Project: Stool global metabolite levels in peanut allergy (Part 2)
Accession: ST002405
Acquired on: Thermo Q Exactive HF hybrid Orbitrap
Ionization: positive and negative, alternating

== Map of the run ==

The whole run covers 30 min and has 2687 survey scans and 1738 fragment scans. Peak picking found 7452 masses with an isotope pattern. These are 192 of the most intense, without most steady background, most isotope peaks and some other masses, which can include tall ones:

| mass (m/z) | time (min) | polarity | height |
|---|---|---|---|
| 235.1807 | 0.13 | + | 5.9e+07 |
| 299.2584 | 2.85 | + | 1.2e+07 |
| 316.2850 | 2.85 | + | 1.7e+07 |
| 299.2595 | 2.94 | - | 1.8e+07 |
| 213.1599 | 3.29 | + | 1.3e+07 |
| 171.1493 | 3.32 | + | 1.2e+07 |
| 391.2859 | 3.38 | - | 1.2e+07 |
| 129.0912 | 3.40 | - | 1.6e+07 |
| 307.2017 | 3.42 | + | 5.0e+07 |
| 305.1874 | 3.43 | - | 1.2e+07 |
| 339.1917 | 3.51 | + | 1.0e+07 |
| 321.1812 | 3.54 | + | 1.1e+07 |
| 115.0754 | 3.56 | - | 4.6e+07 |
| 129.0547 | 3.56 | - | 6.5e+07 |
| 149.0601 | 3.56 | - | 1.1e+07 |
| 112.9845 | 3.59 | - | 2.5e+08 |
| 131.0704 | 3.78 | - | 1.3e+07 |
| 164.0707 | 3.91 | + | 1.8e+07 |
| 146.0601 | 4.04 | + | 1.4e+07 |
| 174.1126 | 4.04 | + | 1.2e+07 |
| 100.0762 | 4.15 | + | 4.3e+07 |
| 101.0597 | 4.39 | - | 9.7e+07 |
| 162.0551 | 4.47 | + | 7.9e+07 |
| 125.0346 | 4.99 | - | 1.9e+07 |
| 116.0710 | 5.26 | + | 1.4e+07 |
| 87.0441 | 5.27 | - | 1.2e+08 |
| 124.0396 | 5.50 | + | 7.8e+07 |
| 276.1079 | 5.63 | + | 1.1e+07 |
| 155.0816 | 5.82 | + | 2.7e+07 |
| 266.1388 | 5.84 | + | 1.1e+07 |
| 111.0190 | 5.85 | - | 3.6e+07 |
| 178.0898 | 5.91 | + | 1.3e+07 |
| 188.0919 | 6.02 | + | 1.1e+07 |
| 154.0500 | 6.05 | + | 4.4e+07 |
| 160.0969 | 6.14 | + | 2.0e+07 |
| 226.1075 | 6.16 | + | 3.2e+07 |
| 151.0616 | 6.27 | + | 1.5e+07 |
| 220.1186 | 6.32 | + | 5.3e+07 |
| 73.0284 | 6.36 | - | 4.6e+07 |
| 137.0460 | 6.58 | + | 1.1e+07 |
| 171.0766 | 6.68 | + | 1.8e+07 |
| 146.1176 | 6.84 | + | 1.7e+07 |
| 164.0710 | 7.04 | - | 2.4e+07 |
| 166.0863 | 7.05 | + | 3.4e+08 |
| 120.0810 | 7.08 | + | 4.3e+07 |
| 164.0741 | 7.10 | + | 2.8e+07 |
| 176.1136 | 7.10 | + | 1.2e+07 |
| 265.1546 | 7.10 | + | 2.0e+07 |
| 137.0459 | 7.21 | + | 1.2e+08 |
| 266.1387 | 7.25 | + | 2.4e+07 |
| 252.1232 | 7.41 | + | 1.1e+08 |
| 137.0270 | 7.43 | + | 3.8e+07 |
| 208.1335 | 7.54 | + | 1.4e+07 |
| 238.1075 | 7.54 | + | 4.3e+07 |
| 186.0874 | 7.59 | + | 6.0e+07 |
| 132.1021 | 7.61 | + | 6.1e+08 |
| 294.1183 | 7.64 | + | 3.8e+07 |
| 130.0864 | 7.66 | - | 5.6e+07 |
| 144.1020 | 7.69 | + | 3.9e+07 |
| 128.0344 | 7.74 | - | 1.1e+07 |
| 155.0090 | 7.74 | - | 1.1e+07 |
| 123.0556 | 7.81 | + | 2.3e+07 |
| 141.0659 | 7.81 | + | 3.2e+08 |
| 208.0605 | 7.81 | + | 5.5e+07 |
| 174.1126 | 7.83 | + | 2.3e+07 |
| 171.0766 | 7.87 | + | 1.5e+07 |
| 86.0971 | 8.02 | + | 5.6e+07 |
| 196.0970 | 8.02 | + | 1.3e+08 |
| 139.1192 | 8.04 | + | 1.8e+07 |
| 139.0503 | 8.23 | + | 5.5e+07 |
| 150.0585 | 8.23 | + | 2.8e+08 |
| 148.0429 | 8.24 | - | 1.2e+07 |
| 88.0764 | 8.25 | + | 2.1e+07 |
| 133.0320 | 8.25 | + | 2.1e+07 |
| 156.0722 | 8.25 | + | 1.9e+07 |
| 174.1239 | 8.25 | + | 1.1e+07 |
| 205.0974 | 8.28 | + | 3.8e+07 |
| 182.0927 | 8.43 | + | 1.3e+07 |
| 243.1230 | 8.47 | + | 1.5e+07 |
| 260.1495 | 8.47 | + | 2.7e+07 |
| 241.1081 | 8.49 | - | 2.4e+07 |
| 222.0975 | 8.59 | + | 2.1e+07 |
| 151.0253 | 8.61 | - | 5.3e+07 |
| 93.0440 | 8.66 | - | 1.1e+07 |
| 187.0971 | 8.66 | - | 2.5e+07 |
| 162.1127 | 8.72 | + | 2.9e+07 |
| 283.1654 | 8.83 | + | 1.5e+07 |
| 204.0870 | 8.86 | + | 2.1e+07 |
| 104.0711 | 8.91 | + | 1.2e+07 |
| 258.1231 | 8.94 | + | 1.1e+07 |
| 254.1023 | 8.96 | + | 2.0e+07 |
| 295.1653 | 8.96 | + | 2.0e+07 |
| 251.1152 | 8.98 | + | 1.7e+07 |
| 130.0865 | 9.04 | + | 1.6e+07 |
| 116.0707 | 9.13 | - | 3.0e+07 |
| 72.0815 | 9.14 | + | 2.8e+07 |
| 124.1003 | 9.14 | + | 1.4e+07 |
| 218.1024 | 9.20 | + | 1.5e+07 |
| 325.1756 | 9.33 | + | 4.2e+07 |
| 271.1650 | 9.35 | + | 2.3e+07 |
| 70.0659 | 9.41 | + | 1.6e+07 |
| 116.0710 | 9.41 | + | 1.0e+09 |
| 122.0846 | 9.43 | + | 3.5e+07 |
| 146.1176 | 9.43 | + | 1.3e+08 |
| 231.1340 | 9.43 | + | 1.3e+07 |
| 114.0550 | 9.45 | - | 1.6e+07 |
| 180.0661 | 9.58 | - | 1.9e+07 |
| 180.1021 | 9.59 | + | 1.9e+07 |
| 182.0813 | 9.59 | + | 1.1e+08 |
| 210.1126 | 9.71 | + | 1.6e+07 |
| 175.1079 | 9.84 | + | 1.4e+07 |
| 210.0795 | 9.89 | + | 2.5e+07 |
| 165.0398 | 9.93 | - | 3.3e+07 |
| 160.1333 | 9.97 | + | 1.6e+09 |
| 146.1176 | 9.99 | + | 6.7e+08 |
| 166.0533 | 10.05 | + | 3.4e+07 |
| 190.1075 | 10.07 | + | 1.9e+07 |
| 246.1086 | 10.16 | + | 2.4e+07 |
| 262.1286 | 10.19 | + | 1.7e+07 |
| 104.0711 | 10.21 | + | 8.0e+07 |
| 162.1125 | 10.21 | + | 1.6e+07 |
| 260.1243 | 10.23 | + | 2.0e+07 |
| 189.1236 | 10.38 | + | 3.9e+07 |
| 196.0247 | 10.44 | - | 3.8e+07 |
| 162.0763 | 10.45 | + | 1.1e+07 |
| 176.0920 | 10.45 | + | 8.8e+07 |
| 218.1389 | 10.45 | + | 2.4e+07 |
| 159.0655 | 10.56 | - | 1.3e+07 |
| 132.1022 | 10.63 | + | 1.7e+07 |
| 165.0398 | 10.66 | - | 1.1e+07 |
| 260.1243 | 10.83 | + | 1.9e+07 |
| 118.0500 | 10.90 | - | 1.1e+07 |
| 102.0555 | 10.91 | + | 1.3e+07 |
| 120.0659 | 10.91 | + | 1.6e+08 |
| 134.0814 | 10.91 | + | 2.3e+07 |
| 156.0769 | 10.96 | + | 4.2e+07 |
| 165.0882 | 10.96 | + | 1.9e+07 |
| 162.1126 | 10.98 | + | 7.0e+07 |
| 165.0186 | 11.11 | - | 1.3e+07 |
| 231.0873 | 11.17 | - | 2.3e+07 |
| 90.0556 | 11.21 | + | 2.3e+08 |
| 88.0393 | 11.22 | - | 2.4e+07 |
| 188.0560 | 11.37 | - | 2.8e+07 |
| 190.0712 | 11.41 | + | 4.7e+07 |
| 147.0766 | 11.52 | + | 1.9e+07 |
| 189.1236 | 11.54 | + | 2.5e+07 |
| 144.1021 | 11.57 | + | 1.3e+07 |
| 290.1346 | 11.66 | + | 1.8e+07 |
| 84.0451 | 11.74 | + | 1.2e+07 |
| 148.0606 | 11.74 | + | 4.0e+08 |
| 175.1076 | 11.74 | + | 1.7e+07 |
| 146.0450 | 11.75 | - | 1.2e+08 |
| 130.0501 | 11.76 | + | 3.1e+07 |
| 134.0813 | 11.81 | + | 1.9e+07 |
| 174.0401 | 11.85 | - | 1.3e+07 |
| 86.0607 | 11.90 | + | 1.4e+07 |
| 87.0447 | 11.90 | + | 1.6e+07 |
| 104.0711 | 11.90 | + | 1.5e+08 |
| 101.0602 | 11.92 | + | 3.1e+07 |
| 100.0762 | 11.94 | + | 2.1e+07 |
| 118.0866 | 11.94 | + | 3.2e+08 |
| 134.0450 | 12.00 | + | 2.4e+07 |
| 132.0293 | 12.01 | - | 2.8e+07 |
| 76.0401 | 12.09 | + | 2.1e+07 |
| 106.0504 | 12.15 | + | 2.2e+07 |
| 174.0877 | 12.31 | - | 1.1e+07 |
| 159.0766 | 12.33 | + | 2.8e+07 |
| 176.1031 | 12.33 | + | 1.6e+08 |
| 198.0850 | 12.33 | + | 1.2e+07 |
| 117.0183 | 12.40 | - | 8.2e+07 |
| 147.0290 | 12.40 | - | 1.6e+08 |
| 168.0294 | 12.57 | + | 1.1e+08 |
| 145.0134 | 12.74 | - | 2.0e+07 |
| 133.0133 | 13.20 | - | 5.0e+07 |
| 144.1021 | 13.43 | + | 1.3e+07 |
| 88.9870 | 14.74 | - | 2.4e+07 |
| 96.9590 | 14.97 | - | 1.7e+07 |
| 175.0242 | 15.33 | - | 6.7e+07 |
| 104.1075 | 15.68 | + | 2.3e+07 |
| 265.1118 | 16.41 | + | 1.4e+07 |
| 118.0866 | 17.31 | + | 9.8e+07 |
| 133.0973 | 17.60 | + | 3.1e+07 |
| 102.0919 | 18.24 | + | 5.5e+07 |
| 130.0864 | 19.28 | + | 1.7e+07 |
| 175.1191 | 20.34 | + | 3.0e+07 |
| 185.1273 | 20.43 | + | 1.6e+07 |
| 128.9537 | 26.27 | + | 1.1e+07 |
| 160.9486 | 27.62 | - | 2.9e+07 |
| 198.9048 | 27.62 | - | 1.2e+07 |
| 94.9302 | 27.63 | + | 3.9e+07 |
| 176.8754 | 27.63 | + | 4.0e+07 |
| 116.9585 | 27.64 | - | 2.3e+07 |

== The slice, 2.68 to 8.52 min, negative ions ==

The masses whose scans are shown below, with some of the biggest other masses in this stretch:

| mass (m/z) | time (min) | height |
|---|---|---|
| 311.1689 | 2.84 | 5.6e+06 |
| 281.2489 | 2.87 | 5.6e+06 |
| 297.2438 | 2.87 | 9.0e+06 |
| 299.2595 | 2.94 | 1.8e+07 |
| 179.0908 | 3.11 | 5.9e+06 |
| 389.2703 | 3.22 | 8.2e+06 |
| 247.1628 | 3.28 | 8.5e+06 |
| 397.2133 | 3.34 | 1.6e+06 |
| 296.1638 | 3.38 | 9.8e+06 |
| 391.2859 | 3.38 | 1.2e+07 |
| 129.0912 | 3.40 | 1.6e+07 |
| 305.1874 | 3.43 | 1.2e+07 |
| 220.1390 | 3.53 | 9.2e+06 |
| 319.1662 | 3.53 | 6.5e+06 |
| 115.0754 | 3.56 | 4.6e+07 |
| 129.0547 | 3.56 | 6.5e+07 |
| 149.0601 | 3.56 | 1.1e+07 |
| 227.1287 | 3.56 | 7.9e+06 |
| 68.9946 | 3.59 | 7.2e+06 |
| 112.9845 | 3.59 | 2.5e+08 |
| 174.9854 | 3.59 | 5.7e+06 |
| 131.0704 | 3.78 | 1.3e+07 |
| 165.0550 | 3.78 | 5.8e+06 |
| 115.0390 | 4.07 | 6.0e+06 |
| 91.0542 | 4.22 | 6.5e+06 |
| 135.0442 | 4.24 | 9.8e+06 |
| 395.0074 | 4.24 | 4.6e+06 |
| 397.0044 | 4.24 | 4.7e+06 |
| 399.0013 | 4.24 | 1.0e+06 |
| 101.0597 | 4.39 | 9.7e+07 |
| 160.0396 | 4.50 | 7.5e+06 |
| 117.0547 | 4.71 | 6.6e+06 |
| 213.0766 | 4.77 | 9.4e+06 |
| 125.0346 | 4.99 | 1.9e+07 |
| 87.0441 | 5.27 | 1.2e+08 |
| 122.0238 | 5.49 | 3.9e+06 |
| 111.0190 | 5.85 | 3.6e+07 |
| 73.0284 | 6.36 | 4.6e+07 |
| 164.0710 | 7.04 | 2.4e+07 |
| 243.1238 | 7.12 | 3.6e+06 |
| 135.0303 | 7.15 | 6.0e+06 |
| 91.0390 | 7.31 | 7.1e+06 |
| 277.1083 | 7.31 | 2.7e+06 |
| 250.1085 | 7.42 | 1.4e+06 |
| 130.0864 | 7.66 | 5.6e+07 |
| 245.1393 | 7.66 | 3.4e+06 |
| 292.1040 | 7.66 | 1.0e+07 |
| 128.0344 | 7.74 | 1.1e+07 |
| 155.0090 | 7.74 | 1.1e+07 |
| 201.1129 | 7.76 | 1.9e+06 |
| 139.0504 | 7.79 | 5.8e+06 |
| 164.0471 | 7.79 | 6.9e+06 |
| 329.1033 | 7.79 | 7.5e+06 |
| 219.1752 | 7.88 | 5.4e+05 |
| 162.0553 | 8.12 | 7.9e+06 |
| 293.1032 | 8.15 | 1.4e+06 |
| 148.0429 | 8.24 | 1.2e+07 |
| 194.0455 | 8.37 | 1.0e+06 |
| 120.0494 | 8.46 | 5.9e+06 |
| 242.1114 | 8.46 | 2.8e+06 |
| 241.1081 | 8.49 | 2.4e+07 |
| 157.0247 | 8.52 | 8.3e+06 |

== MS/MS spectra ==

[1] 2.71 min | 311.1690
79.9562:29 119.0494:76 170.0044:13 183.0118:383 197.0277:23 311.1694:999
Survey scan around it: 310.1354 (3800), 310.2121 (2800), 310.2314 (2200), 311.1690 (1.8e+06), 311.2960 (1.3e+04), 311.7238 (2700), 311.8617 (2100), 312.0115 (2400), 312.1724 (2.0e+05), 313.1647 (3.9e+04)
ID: Neutral formula C17H28O3S ([M-H]-); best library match C11-LAS, SMILES CCCCCCC(CCCC)c1ccc(S(=O)(=O)O)cc1. The spectrum does not place double bonds or branches.
Assigned peaks: m/z 183.0118 C8H7O3S- | m/z 197.0277 C9H9O3S- | m/z 311.1694 C17H27O3S- precursor

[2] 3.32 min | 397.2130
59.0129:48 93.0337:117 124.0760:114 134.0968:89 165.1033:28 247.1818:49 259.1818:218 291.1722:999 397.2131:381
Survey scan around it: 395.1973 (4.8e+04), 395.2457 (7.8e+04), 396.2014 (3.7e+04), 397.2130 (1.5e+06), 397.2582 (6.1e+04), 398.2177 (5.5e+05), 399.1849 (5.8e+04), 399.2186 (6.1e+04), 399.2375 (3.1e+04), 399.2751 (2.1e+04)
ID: Ion formula probably C23H29N2O4-.
Assigned peaks: m/z 134.0968 C9H12N- | m/z 247.1818 C15H23N2O- | m/z 259.1818 C16H23N2O- | m/z 291.1722 C16H23N2O3- | m/z 397.2131 C23H29N2O4- precursor

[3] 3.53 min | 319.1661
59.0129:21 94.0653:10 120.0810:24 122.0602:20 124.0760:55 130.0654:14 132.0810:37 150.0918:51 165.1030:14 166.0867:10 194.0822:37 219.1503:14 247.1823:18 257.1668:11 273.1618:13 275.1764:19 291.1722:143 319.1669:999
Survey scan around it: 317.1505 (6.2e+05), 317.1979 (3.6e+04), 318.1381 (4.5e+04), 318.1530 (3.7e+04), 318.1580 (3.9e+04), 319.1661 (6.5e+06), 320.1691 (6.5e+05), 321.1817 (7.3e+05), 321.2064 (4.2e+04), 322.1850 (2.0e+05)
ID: Losses from the precursor: CO to 291.1722, CO2 to 275.1764. No formula scored well. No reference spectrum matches.

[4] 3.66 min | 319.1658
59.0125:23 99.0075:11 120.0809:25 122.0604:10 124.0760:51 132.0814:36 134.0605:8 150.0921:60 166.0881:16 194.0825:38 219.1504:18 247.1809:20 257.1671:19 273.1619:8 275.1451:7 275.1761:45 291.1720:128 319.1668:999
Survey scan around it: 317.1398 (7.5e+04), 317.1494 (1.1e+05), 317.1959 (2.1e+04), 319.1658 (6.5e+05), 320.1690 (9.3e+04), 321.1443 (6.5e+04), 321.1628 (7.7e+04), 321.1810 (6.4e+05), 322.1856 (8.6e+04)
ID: The ion is C17H23N2O4-.
Assigned peaks: m/z 122.0604 C7H8NO- | m/z 124.0760 C7H10NO- | m/z 132.0814 C9H10N- | m/z 134.0605 C8H8NO- | m/z 150.0921 C9H12NO- | m/z 166.0881 C9H12NO2- | m/z 194.0825 C10H12NO3- | m/z 219.1504 C13H19N2O- | m/z 247.1809 C15H23N2O- | m/z 257.1671 C16H21N2O- | m/z 273.1619 C16H21N2O2- | m/z 275.1761 C16H23N2O2- | m/z 291.1720 C16H23N2O3- | m/z 319.1668 C17H23N2O4- precursor

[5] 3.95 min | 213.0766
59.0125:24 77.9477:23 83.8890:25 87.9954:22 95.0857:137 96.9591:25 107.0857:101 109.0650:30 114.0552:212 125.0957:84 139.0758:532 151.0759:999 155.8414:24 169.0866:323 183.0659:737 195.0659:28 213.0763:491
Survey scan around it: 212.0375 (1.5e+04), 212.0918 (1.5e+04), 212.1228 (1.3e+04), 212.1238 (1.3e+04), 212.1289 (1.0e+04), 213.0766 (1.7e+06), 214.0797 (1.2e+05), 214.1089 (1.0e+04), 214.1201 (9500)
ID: C10H13O5-; most likely C10H14O5 as [M-H]-. No structure assigned.
Assigned peaks: m/z 139.0758 C8H11O2- | m/z 151.0759 C9H11O2- | m/z 169.0866 C9H13O3- | m/z 183.0659 C9H11O4- | m/z 213.0763 C10H13O5- precursor

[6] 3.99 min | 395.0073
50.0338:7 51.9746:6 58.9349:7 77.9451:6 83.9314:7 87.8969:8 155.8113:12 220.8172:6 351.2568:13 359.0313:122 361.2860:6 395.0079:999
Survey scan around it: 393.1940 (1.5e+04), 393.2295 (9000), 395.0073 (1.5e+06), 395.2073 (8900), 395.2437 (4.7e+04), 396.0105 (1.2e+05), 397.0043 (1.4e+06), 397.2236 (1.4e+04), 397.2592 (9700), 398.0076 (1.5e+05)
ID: Tentatively Sucralose, OCC1OC(OC2(CCl)OC(CCl)C(O)C2O)C(O)C(O)C1Cl or a related isomer (C12H19Cl3O8, [M-H]-). This scan alone may not settle the call.
Assigned peaks: m/z 359.0313 C12H17Cl2O8- | m/z 395.0079 C12H18Cl3O8- precursor

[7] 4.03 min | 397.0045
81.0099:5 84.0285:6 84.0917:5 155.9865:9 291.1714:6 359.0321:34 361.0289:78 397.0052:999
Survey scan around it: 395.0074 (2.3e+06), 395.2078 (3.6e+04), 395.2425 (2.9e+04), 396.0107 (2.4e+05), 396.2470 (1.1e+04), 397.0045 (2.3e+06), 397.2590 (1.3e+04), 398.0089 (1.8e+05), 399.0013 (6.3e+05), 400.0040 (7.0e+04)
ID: Ion formula probably C12H18Cl3O8-. What was isolated is the M+2 isotope of that ion.

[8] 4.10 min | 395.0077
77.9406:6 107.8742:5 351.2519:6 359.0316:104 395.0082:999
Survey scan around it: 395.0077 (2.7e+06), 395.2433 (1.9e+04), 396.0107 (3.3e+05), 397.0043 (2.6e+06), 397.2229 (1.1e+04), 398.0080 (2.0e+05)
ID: Sucralose, OCC1OC(OC2(CCl)OC(CCl)C(O)C2O)C(O)C(O)C1Cl or a close isomer (C12H19Cl3O8, [M-H]-).
Assigned peaks: m/z 359.0316 C12H17Cl2O8- | m/z 395.0082 C12H18Cl3O8- precursor

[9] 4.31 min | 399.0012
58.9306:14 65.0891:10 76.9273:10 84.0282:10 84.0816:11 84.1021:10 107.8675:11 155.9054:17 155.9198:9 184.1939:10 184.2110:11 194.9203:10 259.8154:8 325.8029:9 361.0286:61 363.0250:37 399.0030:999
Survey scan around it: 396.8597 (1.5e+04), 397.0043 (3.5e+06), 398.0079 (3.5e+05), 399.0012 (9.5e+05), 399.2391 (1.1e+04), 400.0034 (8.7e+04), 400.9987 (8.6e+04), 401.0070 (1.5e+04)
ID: Losses from the precursor: HCl to 363.0250. By mass alone: 84.0816 C5H10N-. No formula scored well. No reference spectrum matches.

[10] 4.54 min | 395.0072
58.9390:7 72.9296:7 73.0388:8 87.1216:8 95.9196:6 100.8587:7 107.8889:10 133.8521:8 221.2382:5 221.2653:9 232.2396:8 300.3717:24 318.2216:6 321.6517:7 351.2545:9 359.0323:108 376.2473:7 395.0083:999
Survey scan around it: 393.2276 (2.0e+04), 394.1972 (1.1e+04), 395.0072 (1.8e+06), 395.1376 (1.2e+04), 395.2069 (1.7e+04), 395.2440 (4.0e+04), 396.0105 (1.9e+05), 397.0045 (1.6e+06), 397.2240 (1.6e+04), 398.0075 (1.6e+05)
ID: Tentatively Sucralose, OCC1OC(OC2(CCl)OC(CCl)C(O)C2O)C(O)C(O)C1Cl or a related isomer (C12H19Cl3O8, [M-H]-). Likely class: Organooxygen compounds.
Assigned peaks: m/z 359.0323 C12H17Cl2O8- | m/z 395.0083 C12H18Cl3O8- precursor

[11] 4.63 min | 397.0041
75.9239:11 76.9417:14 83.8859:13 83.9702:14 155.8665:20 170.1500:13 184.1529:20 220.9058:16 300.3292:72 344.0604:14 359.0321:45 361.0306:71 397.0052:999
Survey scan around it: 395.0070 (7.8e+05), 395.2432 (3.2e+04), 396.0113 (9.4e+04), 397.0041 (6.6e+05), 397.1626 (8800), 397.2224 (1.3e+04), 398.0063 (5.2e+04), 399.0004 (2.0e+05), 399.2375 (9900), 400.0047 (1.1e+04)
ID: Ion formula probably C12H18Cl3O8-. What was isolated is the M+2 isotope of that ion.

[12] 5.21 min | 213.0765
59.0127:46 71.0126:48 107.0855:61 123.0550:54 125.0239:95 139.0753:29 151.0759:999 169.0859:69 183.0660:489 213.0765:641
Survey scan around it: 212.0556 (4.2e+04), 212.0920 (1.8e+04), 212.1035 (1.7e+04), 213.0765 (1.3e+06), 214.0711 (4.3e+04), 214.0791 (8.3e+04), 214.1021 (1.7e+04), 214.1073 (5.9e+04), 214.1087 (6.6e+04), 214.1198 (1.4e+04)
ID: C10H13O5-; most likely C10H14O5 as [M-H]-. No structure assigned.
Assigned peaks: m/z 125.0239 C6H5O3- | m/z 151.0759 C9H11O2- | m/z 183.0660 C9H11O4- | m/z 213.0765 C10H13O5- precursor

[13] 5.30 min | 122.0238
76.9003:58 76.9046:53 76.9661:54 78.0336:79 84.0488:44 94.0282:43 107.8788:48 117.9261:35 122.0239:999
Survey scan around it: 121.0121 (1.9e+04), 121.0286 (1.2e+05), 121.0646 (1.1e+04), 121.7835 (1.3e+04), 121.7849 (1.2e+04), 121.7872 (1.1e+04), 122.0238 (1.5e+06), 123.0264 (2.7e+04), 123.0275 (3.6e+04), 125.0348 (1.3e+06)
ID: Likely inorganic or metal-containing ion.

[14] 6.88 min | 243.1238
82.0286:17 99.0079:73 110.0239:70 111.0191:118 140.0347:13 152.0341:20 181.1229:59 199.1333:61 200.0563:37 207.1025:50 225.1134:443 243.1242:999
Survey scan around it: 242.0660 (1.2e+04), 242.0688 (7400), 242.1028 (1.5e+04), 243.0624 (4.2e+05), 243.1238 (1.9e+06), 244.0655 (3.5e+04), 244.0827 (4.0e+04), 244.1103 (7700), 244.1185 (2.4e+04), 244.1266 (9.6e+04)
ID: The ion is C12H19O5-. This scan alone may not settle the call.
Assigned peaks: m/z 181.1229 C11H17O2- | m/z 199.1333 C11H19O3- | m/z 207.1025 C12H15O3- | m/z 225.1134 C12H17O4- | m/z 243.1242 C12H19O5- precursor

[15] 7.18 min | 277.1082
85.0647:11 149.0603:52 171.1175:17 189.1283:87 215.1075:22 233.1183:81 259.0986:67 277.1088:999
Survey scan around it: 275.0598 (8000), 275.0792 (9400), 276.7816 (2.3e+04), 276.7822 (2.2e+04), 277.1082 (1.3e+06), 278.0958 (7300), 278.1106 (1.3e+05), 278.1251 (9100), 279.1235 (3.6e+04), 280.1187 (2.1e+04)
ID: C15H17O5-; most likely C15H18O5 as [M-H]-. No structure assigned.
Assigned peaks: m/z 149.0603 C9H9O2- | m/z 171.1175 C13H15- | m/z 189.1283 C13H17O- | m/z 215.1075 C14H15O2- | m/z 233.1183 C14H17O3- | m/z 259.0986 C15H15O4- | m/z 277.1088 C15H17O5- precursor

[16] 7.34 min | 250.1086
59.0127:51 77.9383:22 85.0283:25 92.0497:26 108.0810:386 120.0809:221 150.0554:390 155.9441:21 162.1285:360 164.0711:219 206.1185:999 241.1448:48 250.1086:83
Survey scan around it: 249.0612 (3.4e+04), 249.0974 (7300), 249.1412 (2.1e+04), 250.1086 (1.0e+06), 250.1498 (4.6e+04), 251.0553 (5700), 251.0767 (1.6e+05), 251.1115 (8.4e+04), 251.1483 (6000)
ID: Losses from the precursor: CO2 to 206.1185. By mass alone: 162.1285 C11H16N-. No formula scored well. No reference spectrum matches.

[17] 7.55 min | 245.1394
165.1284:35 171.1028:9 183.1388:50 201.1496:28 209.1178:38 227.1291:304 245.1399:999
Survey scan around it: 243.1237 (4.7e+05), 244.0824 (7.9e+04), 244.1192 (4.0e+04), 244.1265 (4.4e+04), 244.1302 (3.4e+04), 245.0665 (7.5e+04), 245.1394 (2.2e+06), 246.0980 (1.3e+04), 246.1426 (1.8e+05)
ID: Tentatively 5-hydroxydodecanedioic acid, O=C(O)CCCCCCC(O)CCCC(=O)O or a related isomer (C12H22O5, [M-H]-).
Assigned peaks: m/z 165.1284 C11H17O- | m/z 183.1388 C11H19O2- | m/z 201.1496 C11H21O3- | m/z 209.1178 C12H17O3- | m/z 227.1291 C12H19O4- | m/z 245.1399 C12H21O5- precursor
Ranked candidates for C12H22O5 [M-H]-: 5-hydroxydodecanedioic acid, O=C(O)CCCCCCC(O)CCCC(=O)O 20% | 6-hydroxydodecanedioic acid, O=C(O)CCCCCC(O)CCCCC(=O)O 16% | 4-hydroxydodecanedioic acid, O=C(O)CCCCCCCC(O)CCC(=O)O (in silico) 6% | something else 58%

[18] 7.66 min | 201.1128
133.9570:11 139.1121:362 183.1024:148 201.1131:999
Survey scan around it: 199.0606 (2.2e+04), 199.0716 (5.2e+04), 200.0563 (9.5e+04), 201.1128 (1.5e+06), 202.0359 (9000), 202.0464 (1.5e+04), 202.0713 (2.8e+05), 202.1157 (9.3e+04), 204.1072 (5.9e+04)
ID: Tentatively Sebacic acid, O=C(O)CCCCCCCCC(=O)O (C10H18O4, [M-H]-).

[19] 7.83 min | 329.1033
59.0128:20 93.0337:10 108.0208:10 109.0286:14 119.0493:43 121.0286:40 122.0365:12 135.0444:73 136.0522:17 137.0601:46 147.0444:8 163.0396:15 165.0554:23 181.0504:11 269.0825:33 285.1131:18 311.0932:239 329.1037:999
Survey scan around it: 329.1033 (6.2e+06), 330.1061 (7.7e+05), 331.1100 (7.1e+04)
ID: The ion is C18H17O6-.
Assigned peaks: m/z 137.0601 C8H9O2- | m/z 163.0396 C9H7O3- | m/z 165.0554 C9H9O3- | m/z 181.0504 C9H9O4- | m/z 269.0825 C16H13O4- | m/z 285.1131 C17H17O4- | m/z 311.0932 C18H15O5- | m/z 329.1037 C18H17O6- precursor

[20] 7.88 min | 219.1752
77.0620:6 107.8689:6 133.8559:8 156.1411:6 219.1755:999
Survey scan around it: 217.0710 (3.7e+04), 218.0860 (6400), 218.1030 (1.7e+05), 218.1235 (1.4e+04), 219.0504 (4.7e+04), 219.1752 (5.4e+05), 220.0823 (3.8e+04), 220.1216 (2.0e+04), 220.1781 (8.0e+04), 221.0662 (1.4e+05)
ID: Ion formula probably C15H23O-.

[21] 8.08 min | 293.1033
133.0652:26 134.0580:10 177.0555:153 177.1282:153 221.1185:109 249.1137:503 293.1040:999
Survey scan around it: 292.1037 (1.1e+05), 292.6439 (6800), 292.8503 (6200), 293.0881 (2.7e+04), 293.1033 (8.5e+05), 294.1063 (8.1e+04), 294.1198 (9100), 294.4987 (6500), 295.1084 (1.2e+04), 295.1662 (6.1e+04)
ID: C15H17O6-; most likely C15H18O6 as [M-H]-. No structure assigned.
Assigned peaks: m/z 133.0652 C9H9O- | m/z 177.0555 C10H9O3- | m/z 177.1282 C12H17O- | m/z 221.1185 C13H17O3- | m/z 249.1137 C14H17O4- | m/z 293.1040 C15H17O6- precursor

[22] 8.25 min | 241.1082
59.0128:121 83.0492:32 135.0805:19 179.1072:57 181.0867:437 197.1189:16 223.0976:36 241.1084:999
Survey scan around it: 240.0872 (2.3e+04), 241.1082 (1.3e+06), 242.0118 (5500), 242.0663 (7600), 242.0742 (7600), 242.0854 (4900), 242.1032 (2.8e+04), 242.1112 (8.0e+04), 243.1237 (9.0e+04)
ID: The ion is C12H17O5-. This scan alone may not settle the call.
Assigned peaks: m/z 179.1072 C11H15O2- | m/z 181.0867 C10H13O3- | m/z 223.0976 C12H15O4- | m/z 241.1084 C12H17O5- precursor

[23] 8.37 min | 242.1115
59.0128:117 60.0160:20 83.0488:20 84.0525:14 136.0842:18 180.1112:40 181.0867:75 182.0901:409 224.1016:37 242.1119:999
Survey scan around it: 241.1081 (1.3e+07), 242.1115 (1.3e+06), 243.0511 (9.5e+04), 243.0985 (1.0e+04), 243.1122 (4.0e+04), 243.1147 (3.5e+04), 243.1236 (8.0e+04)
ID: Ion formula probably C12H17O5-. What was isolated is the M+1 isotope of that ion.

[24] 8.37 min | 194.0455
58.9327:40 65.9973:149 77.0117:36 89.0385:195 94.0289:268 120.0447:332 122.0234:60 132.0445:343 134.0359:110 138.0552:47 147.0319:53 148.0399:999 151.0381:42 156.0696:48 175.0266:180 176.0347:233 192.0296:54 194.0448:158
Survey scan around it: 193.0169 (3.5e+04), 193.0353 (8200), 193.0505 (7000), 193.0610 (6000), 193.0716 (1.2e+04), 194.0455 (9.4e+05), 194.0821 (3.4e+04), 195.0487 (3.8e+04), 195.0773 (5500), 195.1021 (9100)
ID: Losses from the precursor: H2O to 176.0347, CH2O2 to 148.0399, C2H2O3 to 120.0447. No formula scored well. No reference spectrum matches.

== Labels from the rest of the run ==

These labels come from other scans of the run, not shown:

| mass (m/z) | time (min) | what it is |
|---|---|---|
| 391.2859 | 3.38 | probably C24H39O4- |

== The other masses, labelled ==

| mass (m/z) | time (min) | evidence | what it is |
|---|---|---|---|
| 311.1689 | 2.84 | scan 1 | putatively C11-LAS or an isomer, C17H28O3S [M-H]-, usually a lab contaminant |
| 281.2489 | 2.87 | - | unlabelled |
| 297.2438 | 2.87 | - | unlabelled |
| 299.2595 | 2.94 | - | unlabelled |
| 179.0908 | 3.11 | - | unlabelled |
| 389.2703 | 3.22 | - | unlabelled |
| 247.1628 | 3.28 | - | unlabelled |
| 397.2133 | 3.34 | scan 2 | tentatively C23H29N2O4- |
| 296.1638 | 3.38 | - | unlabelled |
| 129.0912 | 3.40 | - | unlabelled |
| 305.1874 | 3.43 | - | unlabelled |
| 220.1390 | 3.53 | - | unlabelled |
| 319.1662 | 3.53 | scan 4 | C17H23N2O4- |
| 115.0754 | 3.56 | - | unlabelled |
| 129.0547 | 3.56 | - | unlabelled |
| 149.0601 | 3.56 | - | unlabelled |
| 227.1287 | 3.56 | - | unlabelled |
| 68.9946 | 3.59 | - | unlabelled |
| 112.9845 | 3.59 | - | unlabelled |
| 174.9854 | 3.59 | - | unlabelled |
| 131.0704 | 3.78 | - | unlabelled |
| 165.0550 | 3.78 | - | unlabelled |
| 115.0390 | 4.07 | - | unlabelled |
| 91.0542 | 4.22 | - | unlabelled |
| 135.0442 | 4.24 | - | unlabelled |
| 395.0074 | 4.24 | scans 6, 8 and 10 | Sucralose or an isomer, C12H19Cl3O8 [M-H]- |
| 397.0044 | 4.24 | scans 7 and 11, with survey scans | probably an isotope peak of 395.0074 |
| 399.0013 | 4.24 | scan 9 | unlabelled |
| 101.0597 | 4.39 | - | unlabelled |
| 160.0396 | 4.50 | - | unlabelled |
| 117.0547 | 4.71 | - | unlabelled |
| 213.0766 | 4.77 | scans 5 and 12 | probably C10H14O5 [M-H]- |
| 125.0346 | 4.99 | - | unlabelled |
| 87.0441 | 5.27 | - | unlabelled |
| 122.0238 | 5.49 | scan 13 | probably an inorganic or metal-containing ion |
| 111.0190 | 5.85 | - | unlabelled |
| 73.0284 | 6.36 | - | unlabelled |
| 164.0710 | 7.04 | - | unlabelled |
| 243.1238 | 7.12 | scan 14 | probably C12H19O5- |
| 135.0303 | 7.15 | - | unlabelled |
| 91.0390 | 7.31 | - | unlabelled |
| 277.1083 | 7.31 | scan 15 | probably C15H18O5 [M-H]- |
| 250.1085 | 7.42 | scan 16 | unlabelled |
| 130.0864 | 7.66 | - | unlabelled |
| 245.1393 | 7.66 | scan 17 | tentatively 5-hydroxydodecanedioic acid or an isomer, C12H22O5 [M-H]- |
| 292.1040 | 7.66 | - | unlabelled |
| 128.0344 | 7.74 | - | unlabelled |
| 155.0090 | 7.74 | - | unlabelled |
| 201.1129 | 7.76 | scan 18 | tentatively Sebacic acid, C10H18O4 [M-H]- |
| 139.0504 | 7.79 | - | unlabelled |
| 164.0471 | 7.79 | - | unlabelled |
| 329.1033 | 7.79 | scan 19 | C18H17O6- |
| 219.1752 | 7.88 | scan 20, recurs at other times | tentatively C15H23O- (perhaps background, or a peak's tail) |
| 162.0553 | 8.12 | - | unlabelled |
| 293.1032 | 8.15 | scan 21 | probably C15H18O6 [M-H]- |
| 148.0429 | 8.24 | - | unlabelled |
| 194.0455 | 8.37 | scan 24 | unlabelled |
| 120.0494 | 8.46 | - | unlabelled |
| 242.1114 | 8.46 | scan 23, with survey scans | probably an isotope peak of 241.1081 |
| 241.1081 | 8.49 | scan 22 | probably C12H17O5- |
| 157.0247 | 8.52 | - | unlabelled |